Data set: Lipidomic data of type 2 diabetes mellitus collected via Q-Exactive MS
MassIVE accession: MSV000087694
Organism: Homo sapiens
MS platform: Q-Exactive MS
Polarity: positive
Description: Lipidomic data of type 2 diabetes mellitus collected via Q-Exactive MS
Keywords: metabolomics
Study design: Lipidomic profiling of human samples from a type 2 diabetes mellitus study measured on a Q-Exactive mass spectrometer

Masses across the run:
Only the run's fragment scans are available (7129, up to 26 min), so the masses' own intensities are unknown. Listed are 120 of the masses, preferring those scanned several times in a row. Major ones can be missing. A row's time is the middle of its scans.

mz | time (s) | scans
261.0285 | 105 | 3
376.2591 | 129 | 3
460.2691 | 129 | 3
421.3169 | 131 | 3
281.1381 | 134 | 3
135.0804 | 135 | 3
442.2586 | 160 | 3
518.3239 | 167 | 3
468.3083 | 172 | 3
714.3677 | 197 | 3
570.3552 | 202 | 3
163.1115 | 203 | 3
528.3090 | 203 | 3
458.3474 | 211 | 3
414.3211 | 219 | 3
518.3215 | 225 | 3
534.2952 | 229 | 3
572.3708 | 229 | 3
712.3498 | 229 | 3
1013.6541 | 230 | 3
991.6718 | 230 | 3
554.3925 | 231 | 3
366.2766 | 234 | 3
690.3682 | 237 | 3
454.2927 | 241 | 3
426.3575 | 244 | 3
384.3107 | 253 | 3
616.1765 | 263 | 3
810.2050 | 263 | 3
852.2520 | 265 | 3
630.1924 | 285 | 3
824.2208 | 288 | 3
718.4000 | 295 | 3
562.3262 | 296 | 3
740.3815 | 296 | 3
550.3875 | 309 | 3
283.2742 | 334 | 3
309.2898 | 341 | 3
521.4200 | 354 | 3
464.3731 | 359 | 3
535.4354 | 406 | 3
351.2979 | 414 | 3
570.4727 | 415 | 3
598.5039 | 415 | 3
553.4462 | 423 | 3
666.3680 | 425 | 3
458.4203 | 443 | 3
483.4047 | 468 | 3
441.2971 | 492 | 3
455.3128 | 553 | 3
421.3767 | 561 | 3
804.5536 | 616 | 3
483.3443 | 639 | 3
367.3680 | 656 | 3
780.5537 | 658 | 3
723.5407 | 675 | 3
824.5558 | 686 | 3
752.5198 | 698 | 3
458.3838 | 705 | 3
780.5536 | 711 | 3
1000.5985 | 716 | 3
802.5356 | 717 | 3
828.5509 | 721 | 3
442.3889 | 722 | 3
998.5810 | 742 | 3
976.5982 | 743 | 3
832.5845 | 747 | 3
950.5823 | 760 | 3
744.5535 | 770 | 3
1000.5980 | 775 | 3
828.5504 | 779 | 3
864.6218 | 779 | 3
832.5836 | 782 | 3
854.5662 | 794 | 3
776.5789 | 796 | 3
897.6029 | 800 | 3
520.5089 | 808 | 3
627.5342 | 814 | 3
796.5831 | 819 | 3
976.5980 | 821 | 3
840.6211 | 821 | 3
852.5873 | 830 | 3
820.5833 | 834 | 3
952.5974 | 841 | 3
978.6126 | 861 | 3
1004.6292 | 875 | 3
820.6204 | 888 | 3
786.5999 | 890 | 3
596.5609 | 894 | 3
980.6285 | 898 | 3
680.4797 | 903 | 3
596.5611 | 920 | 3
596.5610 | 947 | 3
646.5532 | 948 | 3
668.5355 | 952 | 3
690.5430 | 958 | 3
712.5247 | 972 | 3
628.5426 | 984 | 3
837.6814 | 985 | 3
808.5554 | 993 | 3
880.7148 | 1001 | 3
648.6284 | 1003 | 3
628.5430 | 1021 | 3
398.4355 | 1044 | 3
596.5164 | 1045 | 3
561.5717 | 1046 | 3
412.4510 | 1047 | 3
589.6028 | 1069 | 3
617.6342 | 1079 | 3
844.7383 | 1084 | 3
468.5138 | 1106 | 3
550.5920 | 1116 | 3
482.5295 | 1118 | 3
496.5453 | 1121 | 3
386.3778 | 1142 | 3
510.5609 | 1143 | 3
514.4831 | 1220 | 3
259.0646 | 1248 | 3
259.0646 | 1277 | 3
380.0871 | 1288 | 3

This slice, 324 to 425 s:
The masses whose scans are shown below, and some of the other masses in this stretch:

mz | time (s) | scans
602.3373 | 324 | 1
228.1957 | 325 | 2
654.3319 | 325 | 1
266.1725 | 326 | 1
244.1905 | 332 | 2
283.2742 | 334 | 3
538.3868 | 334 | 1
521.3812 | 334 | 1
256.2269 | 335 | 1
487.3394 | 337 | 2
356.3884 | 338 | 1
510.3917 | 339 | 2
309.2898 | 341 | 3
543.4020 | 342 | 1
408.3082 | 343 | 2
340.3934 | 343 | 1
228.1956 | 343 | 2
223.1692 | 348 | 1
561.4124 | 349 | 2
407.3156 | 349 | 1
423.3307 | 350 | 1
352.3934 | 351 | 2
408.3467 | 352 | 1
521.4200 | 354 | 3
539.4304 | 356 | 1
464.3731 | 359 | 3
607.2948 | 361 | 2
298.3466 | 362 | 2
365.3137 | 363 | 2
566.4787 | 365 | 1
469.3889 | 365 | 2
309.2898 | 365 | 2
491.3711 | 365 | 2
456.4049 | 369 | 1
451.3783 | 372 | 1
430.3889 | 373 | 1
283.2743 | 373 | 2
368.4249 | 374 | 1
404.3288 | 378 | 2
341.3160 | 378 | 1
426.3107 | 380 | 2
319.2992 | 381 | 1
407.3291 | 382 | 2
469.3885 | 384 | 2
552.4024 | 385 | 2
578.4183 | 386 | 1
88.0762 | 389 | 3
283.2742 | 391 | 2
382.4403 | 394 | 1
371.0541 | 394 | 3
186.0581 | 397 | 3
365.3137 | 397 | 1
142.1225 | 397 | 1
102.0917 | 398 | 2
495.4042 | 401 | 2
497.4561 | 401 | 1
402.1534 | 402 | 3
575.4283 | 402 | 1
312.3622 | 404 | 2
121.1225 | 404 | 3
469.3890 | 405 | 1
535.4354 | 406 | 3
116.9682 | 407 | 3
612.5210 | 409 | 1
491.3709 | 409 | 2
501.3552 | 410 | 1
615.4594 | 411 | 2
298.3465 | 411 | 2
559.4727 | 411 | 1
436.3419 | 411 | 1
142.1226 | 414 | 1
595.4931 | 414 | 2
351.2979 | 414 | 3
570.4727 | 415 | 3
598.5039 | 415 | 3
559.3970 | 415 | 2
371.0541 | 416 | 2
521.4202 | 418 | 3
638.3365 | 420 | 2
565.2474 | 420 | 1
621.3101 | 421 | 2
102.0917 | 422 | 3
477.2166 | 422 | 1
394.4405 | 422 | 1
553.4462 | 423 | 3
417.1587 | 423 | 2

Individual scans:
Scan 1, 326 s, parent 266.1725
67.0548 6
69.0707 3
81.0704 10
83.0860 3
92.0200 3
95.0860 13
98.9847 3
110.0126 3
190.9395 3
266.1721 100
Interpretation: Composition C13H25NNaO3+; not identified further. This ion alone may not settle the call.
Peak assignments:
  266.1721: precursor
  95.0860: C7H11+
  83.0860: C6H11+
  81.0704: C6H9+
  69.0707: C5H9+
  67.0548: C5H7+

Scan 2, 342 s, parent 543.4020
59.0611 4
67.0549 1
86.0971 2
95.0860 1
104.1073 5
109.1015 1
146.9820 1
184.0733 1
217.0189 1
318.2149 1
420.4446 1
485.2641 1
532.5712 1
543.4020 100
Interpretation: Fragments with one fitting formula: 109.1015 C8H13+, 104.1073 C5H14NO+, 95.0860 C7H11+, 86.0971 C5H12N+, 67.0549 C5H7+. Commonly read as 104.1073 (choline), though other structures fit.

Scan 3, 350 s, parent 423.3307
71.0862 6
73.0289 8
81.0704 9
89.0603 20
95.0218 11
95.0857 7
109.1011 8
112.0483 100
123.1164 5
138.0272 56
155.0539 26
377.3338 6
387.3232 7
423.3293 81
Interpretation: Fragments with one fitting formula: 109.1011 C8H13+, 95.0857 C7H11+, 89.0603 C4H9O2+, 81.0704 C6H9+, 73.0289 C3H5O2+, 71.0862 C5H11+. Commonly read as 89.0603 (polyethylene glycol unit), though other structures fit.

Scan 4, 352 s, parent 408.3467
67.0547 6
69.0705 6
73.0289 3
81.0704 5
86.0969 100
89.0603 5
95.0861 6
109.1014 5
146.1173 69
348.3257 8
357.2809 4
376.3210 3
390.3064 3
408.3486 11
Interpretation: Ion C25H46NO3+, likely [M+H]+ of C25H45NO3; structure open. Class: Carboxylic acids and derivatives.
Peak assignments:
  408.3486: precursor
  146.1173: C7H16NO2+
  109.1014: C8H13+
  95.0861: C7H11+
  86.0969: C5H12N+
  81.0704: C6H9+
  69.0705: C5H9+
  67.0547: C5H7+

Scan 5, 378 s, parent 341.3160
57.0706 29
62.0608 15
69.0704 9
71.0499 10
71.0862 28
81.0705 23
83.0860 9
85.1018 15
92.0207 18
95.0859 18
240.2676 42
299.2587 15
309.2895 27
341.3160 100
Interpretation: Fragments with one fitting formula: 95.0859 C7H11+, 85.1018 C6H13+, 83.0860 C6H11+, 81.0705 C6H9+, 71.0862 C5H11+, 69.0704 C5H9+.

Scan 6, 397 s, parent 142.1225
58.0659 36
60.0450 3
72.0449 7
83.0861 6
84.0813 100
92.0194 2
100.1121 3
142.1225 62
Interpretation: Ion C8H16NO+, likely [M+H]+ of C8H15NO; structure open.
Peak assignments:
  142.1225: precursor
  84.0813: C5H10N+ (C3H6O lost)
  83.0861: C6H11+ (C2H5NO lost)
  72.0449: C3H6NO+ (C5H10 lost)
  58.0659: C3H8N+ (C5H8O lost)

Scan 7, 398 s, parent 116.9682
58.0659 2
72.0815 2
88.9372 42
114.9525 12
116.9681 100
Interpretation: Likely inorganic or metal-containing ion.

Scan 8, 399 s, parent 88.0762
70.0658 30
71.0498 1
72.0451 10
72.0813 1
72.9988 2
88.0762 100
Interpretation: Ion C4H10NO+, likely [M+H]+ of C4H9NO; structure open.
Peak assignments:
  88.0762: precursor
  72.0451: C3H6NO+ (CH4 lost)
  70.0658: C4H8N+ (H2O lost)

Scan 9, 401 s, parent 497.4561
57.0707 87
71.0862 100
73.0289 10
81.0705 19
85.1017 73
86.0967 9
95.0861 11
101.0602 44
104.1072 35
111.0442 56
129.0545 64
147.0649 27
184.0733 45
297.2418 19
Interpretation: Fragments with one fitting formula: 129.0545 C6H9O3+, 111.0442 C6H7O2+, 104.1072 C5H14NO+, 101.0602 C5H9O2+, 95.0861 C7H11+, 86.0967 C5H12N+, 85.1017 C6H13+, 81.0705 C6H9+, 73.0289 C3H5O2+, 71.0862 C5H11+. Commonly read as 104.1072 (choline), though other structures fit.

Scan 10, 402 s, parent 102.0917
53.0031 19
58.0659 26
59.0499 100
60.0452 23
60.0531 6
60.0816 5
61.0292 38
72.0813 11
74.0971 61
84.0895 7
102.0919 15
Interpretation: Ion formula probably C5H12NO+.
Peak assignments:
  102.0919: precursor
  74.0971: C4H12N+ (CO lost)
  72.0813: C4H10N+ (CH2O lost)
  60.0816: C3H10N+ (C2H2O lost)
  60.0452: C2H6NO+ (C3H6 lost)
  59.0499: C3H7O+ (C2H5N lost)
  58.0659: C3H8N+ (C2H4O lost)

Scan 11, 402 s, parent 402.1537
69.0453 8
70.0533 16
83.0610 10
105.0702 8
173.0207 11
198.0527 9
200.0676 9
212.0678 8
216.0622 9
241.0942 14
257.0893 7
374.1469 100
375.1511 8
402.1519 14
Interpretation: Fragments with one fitting formula: 105.0702 C8H9+, 83.0610 C4H7N2+, 69.0453 C3H5N2+.

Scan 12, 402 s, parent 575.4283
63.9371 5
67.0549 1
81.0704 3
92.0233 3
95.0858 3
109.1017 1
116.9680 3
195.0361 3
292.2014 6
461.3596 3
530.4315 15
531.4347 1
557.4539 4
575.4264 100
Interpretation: Fragments with one fitting formula: 109.1017 C8H13+, 95.0858 C7H11+, 81.0704 C6H9+, 67.0549 C5H7+.

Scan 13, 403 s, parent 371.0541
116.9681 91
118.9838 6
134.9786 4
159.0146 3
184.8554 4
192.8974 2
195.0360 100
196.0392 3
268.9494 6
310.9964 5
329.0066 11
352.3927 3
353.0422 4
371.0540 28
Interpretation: Likely metal adduct ion.

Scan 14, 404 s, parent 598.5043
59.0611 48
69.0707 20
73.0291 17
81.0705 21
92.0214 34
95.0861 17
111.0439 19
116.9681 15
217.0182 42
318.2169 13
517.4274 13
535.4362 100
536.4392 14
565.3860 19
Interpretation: Ion formula probably C35H68NO6+.
Peak assignments:
  535.4362: C33H59O5+
  517.4274: C33H57O4+
  111.0439: C6H7O2+
  95.0861: C7H11+
  81.0705: C6H9+
  73.0291: C3H5O2+
  69.0707: C5H9+
Possible structures for C35H64O6 [M+NH4]+ (probability):
  Corossoline, CCCCCCCCCCCCC(O)C1CCC(C(O)CCCCC(O)CCCCCCCC2=CC(C)OC2=O)O1 (6%)
  4-deoxyannoreticuin, CCCCCCCCCCCCC(O)C1CCC(C(O)CCCCCC(O)CCCCCCC2=CC(C)OC2=O)O1 (6%)
  Murisolin, CCCCCCCCCCCCC(O)C1CCC(C(O)CCCCCCCCCCC(O)CC2=CC(C)OC2=O)O1 (3%)
  Giganin, CCCCCCCCCCCCCCC(O)C(O)CCC=CCCC(O)CCCCCC(O)CC1=CC(C)OC1=O (3%)
  CCCCCCCCCCCCC1OC(C(O)CCCCCCCCCCC(O)CC2=CC(C)OC2=O)CCC1O (3%)
  none of these (79%)

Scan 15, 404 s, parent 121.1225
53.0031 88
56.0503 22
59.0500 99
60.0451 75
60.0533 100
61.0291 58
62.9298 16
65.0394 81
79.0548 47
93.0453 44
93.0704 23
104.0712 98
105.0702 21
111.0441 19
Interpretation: No confident match or formula.

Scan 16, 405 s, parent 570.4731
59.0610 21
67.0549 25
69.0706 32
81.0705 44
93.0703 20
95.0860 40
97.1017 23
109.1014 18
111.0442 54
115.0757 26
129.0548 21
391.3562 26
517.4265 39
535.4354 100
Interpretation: Fragments with one fitting formula: 129.0548 C6H9O3+, 115.0757 C6H11O2+, 111.0442 C6H7O2+, 109.1014 C8H13+, 97.1017 C7H13+, 95.0860 C7H11+, 93.0703 C7H9+, 81.0705 C6H9+, 67.0549 C5H7+, 59.0610 C2H7N2+.

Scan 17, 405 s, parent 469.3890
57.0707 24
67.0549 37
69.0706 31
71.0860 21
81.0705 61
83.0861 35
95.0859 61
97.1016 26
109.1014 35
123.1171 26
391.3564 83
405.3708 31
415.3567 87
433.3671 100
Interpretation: Ion C28H53O5+, likely [M+H]+ of C28H52O5; structure open.
Peak assignments:
  123.1171: C9H15+
  109.1014: C8H13+
  97.1016: C7H13+
  95.0859: C7H11+
  83.0861: C6H11+
  81.0705: C6H9+
  71.0860: C5H11+
  69.0706: C5H9+
  67.0549: C5H7+
  57.0707: C4H9+

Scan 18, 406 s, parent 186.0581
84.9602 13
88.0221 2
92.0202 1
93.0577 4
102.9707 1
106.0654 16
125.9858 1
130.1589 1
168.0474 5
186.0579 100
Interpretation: Ion formula probably C8H12NO2S+. The call may need more than this one scan.
Peak assignments:
  186.0579: precursor
  168.0474: C8H10NOS+ (H2O lost)
  106.0654: C7H8N+ (CH4O2S lost)
  93.0577: C6H7N+•
  88.0221: C3H6NS+ (C5H6O2 lost)

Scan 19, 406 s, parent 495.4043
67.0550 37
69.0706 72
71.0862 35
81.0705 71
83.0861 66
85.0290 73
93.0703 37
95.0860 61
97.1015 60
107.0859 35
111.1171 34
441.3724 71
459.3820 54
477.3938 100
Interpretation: Ion C30H55O5+, likely [M+H]+ of C30H54O5; structure open.
Peak assignments:
  477.3938: C30H53O4+ (H2O lost)
  111.1171: C8H15+
  107.0859: C8H11+
  97.1015: C7H13+
  95.0860: C7H11+
  93.0703: C7H9+
  85.0290: C4H5O2+
  83.0861: C6H11+
  81.0705: C6H9+
  71.0862: C5H11+
  69.0706: C5H9+
  67.0550: C5H7+

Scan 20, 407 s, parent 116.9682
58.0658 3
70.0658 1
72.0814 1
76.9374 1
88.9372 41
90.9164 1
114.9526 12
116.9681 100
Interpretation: Likely inorganic or metal-containing ion.

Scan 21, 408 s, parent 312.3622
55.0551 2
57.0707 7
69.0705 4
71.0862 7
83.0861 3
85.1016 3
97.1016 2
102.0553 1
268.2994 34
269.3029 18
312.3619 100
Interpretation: Composition C21H46N+; not identified further.

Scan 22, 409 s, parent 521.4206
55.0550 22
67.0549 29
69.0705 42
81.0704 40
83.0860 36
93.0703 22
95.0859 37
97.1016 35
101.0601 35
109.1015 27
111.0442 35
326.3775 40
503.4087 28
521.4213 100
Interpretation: Ion formula probably C32H57O5+. A better scan would help confirm this.
Peak assignments:
  521.4213: precursor
  111.0442: C6H7O2+
  109.1015: C8H13+
  101.0601: C5H9O2+
  97.1016: C7H13+
  95.0859: C7H11+
  93.0703: C7H9+
  83.0860: C6H11+
  81.0704: C6H9+
  69.0705: C5H9+
  67.0549: C5H7+
  55.0550: C4H7+

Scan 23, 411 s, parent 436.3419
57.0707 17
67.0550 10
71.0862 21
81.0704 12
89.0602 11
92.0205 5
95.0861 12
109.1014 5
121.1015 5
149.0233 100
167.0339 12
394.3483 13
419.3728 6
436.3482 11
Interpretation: Tentatively Diisononyl phthalate, CC(C)CCCCCCOC(=O)c1ccccc1C(=O)OCCCCCCC(C)C or a related isomer (C26H42O4, [M+NH4]+). Class: Benzene and substituted derivatives. A better scan would help confirm this.
Peak assignments:
  436.3482: precursor
  167.0339: C8H7O4+
  149.0233: C8H5O3+
  121.1015: C9H13+
  109.1014: C8H13+
  95.0861: C7H11+
  81.0704: C6H9+
  71.0862: C5H11+
  67.0550: C5H7+
  57.0707: C4H9+
Possible structures for C26H42O4 [M+NH4]+ (probability):
  Diisononyl phthalate, CC(C)CCCCCCOC(=O)c1ccccc1C(=O)OCCCCCCC(C)C (49%)
  Dinonyl phthalate, CCCCCCCCCOC(=O)c1ccccc1C(=O)OCCCCCCCCC (3%)
  none of these (48%)

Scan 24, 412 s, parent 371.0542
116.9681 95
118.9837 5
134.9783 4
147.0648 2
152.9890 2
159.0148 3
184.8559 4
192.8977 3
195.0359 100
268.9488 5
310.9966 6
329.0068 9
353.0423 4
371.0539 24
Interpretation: Likely metal adduct ion.

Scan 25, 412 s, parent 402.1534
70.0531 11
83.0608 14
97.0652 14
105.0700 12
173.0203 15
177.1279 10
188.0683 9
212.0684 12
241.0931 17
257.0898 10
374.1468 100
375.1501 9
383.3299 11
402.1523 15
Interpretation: Fragments with one fitting formula: 105.0700 C8H9+, 97.0652 C6H9O+, 83.0608 C4H7N2+.

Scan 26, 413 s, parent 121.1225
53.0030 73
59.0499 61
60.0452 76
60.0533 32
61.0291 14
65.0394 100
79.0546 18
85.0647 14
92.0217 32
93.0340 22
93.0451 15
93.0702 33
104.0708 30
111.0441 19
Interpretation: No annotation.

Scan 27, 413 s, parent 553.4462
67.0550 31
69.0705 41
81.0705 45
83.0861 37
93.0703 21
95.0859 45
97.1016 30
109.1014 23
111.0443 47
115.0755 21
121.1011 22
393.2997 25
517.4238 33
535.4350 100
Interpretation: Fragments with one fitting formula: 121.1011 C9H13+, 115.0755 C6H11O2+, 111.0443 C6H7O2+, 109.1014 C8H13+, 97.1016 C7H13+, 95.0859 C7H11+, 93.0703 C7H9+, 83.0861 C6H11+, 81.0705 C6H9+, 69.0705 C5H9+.

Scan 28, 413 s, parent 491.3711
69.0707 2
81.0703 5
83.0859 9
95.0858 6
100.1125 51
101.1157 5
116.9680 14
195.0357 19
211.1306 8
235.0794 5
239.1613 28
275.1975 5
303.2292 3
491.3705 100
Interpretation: Appears at about the same time as scan 17, and together they fit one molecule, C28H52O5, as [M+H]+ there and [M+Na]+ here. The ion is then C28H52NaO5+.

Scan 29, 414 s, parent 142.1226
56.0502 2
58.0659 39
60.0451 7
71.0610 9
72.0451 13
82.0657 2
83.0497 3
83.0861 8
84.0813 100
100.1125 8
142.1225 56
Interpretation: Ion C8H16NO+, likely [M+H]+ of C8H15NO; structure open.
Peak assignments:
  142.1225: precursor
  100.1125: C6H14N+ (C2H2O lost)
  84.0813: C5H10N+ (C3H6O lost)
  83.0861: C6H11+ (C2H5NO lost)
  72.0451: C3H6NO+ (C5H10 lost)
  60.0451: C2H6NO+ (C6H10 lost)
  58.0659: C3H8N+ (C5H8O lost)

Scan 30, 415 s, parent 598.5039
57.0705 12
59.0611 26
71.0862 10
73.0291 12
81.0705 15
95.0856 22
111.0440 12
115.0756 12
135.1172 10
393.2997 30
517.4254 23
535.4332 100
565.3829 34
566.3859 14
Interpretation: Ion formula probably C35H68NO6+.

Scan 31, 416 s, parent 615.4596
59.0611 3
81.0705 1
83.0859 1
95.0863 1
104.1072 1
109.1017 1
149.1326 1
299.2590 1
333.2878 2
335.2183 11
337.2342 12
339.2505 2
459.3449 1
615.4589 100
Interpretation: Ion formula probably C36H64NaO6+. A better scan would help confirm this.

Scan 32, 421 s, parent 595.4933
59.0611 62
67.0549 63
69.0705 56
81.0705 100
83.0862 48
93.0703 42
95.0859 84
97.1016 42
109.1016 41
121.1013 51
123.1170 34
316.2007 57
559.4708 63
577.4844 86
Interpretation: Ion formula probably C36H67O6+.
Peak assignments:
  577.4844: C36H65O5+ (H2O lost)
  123.1170: C9H15+
  121.1013: C9H13+
  109.1016: C8H13+
  97.1016: C7H13+
  95.0859: C7H11+
  93.0703: C7H9+
  83.0862: C6H11+
  81.0705: C6H9+
  69.0705: C5H9+
  67.0549: C5H7+

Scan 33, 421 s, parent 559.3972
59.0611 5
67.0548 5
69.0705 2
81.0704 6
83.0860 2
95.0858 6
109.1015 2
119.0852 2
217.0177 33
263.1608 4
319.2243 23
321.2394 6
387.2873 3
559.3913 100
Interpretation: Fragments with one fitting formula: 109.1015 C8H13+, 95.0858 C7H11+, 83.0860 C6H11+, 81.0704 C6H9+, 69.0705 C5H9+, 67.0548 C5H7+, 59.0611 C2H7N2+.

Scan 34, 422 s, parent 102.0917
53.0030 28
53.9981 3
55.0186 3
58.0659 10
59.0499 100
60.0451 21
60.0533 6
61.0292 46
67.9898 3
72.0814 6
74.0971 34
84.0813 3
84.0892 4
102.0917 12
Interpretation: Ion formula probably C5H12NO+. May be an in-source fragment.
Peak assignments:
  102.0917: precursor
  74.0971: C4H12N+ (CO lost)
  72.0814: C4H10N+ (CH2O lost)
  60.0451: C2H6NO+ (C3H6 lost)
  59.0499: C3H7O+ (C2H5N lost)
  58.0659: C3H8N+ (C2H4O lost)

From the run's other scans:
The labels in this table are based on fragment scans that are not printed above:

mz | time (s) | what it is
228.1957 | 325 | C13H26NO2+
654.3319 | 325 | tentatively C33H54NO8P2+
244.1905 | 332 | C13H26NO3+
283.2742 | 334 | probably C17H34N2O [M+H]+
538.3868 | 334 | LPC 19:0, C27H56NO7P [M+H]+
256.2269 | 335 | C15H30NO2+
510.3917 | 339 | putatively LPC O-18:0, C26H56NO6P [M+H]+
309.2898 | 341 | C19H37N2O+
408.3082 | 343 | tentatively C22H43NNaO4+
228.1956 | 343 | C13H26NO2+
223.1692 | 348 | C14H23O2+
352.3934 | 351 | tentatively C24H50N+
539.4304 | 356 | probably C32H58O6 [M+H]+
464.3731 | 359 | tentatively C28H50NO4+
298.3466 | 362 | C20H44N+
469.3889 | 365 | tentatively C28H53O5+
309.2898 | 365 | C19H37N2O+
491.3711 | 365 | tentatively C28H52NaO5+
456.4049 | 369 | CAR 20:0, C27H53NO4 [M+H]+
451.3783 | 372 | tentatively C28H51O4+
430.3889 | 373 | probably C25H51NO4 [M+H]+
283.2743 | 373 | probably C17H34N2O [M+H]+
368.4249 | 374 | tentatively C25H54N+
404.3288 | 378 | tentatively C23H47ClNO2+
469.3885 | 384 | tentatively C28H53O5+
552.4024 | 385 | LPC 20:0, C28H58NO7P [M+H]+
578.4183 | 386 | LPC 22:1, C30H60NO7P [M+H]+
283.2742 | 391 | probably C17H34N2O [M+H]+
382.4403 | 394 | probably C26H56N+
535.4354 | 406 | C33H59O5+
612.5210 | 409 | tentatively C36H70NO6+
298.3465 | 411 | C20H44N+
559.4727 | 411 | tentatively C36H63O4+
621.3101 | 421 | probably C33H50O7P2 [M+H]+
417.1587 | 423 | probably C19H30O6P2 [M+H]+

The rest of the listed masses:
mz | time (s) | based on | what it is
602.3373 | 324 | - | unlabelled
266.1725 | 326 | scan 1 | probably C13H25NNaO3+
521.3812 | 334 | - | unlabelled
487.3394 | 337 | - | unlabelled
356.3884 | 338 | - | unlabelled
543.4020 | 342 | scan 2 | unlabelled
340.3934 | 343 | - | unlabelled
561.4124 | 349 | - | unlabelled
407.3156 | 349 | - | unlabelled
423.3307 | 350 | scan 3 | unlabelled
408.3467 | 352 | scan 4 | probably C25H45NO3 [M+H]+
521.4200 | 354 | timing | probably [M+H-H2O]+ of the molecule that gives 539.4304 (C32H58O6)
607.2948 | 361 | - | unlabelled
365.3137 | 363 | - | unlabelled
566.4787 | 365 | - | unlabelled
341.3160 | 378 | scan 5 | unlabelled
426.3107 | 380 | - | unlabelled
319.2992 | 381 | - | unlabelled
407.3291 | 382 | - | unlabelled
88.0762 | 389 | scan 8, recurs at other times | probably C4H9NO [M+H]+ (perhaps background, or a peak's tail)
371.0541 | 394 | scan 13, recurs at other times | probably a metal adduct ion (perhaps background, or a peak's tail)
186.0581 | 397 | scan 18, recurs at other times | tentatively C8H12NO2S+ (perhaps background, or a peak's tail)
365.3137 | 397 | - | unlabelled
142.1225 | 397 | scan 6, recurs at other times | probably C8H15NO [M+H]+ (perhaps background, or a peak's tail)
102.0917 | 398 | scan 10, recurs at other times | tentatively C5H12NO+ (perhaps background, or a peak's tail)
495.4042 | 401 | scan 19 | probably C30H54O5 [M+H]+
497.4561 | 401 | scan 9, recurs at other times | unlabelled (perhaps background, or a peak's tail)
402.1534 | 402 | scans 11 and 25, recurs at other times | unlabelled (perhaps background, or a peak's tail)
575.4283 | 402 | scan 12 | unlabelled
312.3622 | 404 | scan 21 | probably C21H46N+
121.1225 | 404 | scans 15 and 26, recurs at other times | unlabelled (perhaps background, or a peak's tail)
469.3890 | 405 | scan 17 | probably C28H52O5 [M+H]+
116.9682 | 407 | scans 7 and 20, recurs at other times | probably an inorganic or metal-containing ion (perhaps background, or a peak's tail)
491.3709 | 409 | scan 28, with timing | probably [M+Na]+ of the molecule that gives 469.3890 (C28H52O5)
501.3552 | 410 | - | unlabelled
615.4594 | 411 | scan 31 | tentatively C36H64NaO6+
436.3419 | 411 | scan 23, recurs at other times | tentatively Diisononyl phthalate or an isomer, C26H42O4 [M+NH4]+, usually a lab contaminant (perhaps background, or a peak's tail)
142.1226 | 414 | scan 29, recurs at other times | probably C8H15NO [M+H]+ (perhaps background, or a peak's tail)
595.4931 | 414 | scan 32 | tentatively C36H67O6+
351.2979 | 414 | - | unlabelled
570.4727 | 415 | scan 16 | unlabelled
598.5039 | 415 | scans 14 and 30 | tentatively C35H68NO6+
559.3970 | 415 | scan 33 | unlabelled
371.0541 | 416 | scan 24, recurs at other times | probably a metal adduct ion (perhaps background, or a peak's tail)
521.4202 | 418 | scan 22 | tentatively C32H57O5+
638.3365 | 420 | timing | probably [M+NH4]+ of the molecule that gives 621.3101 (C33H50O7P2)
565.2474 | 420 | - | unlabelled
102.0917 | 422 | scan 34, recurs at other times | tentatively C5H12NO+ (perhaps background, or a peak's tail)
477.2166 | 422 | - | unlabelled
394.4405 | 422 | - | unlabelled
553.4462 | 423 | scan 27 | unlabelled

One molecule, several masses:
- At 356 s, 2 masses probably come from one molecule, C32H58O6: 539.4304 [M+H]+ and 521.4200 [M+H-H2O]+.
- At 405 s, 2 masses probably come from one molecule, C28H52O5: 469.3890 [M+H]+ and 491.3709 [M+Na]+.
- At 421 s, 2 masses probably come from one molecule, C33H50O7P2: 621.3101 [M+H]+ and 638.3365 [M+NH4]+.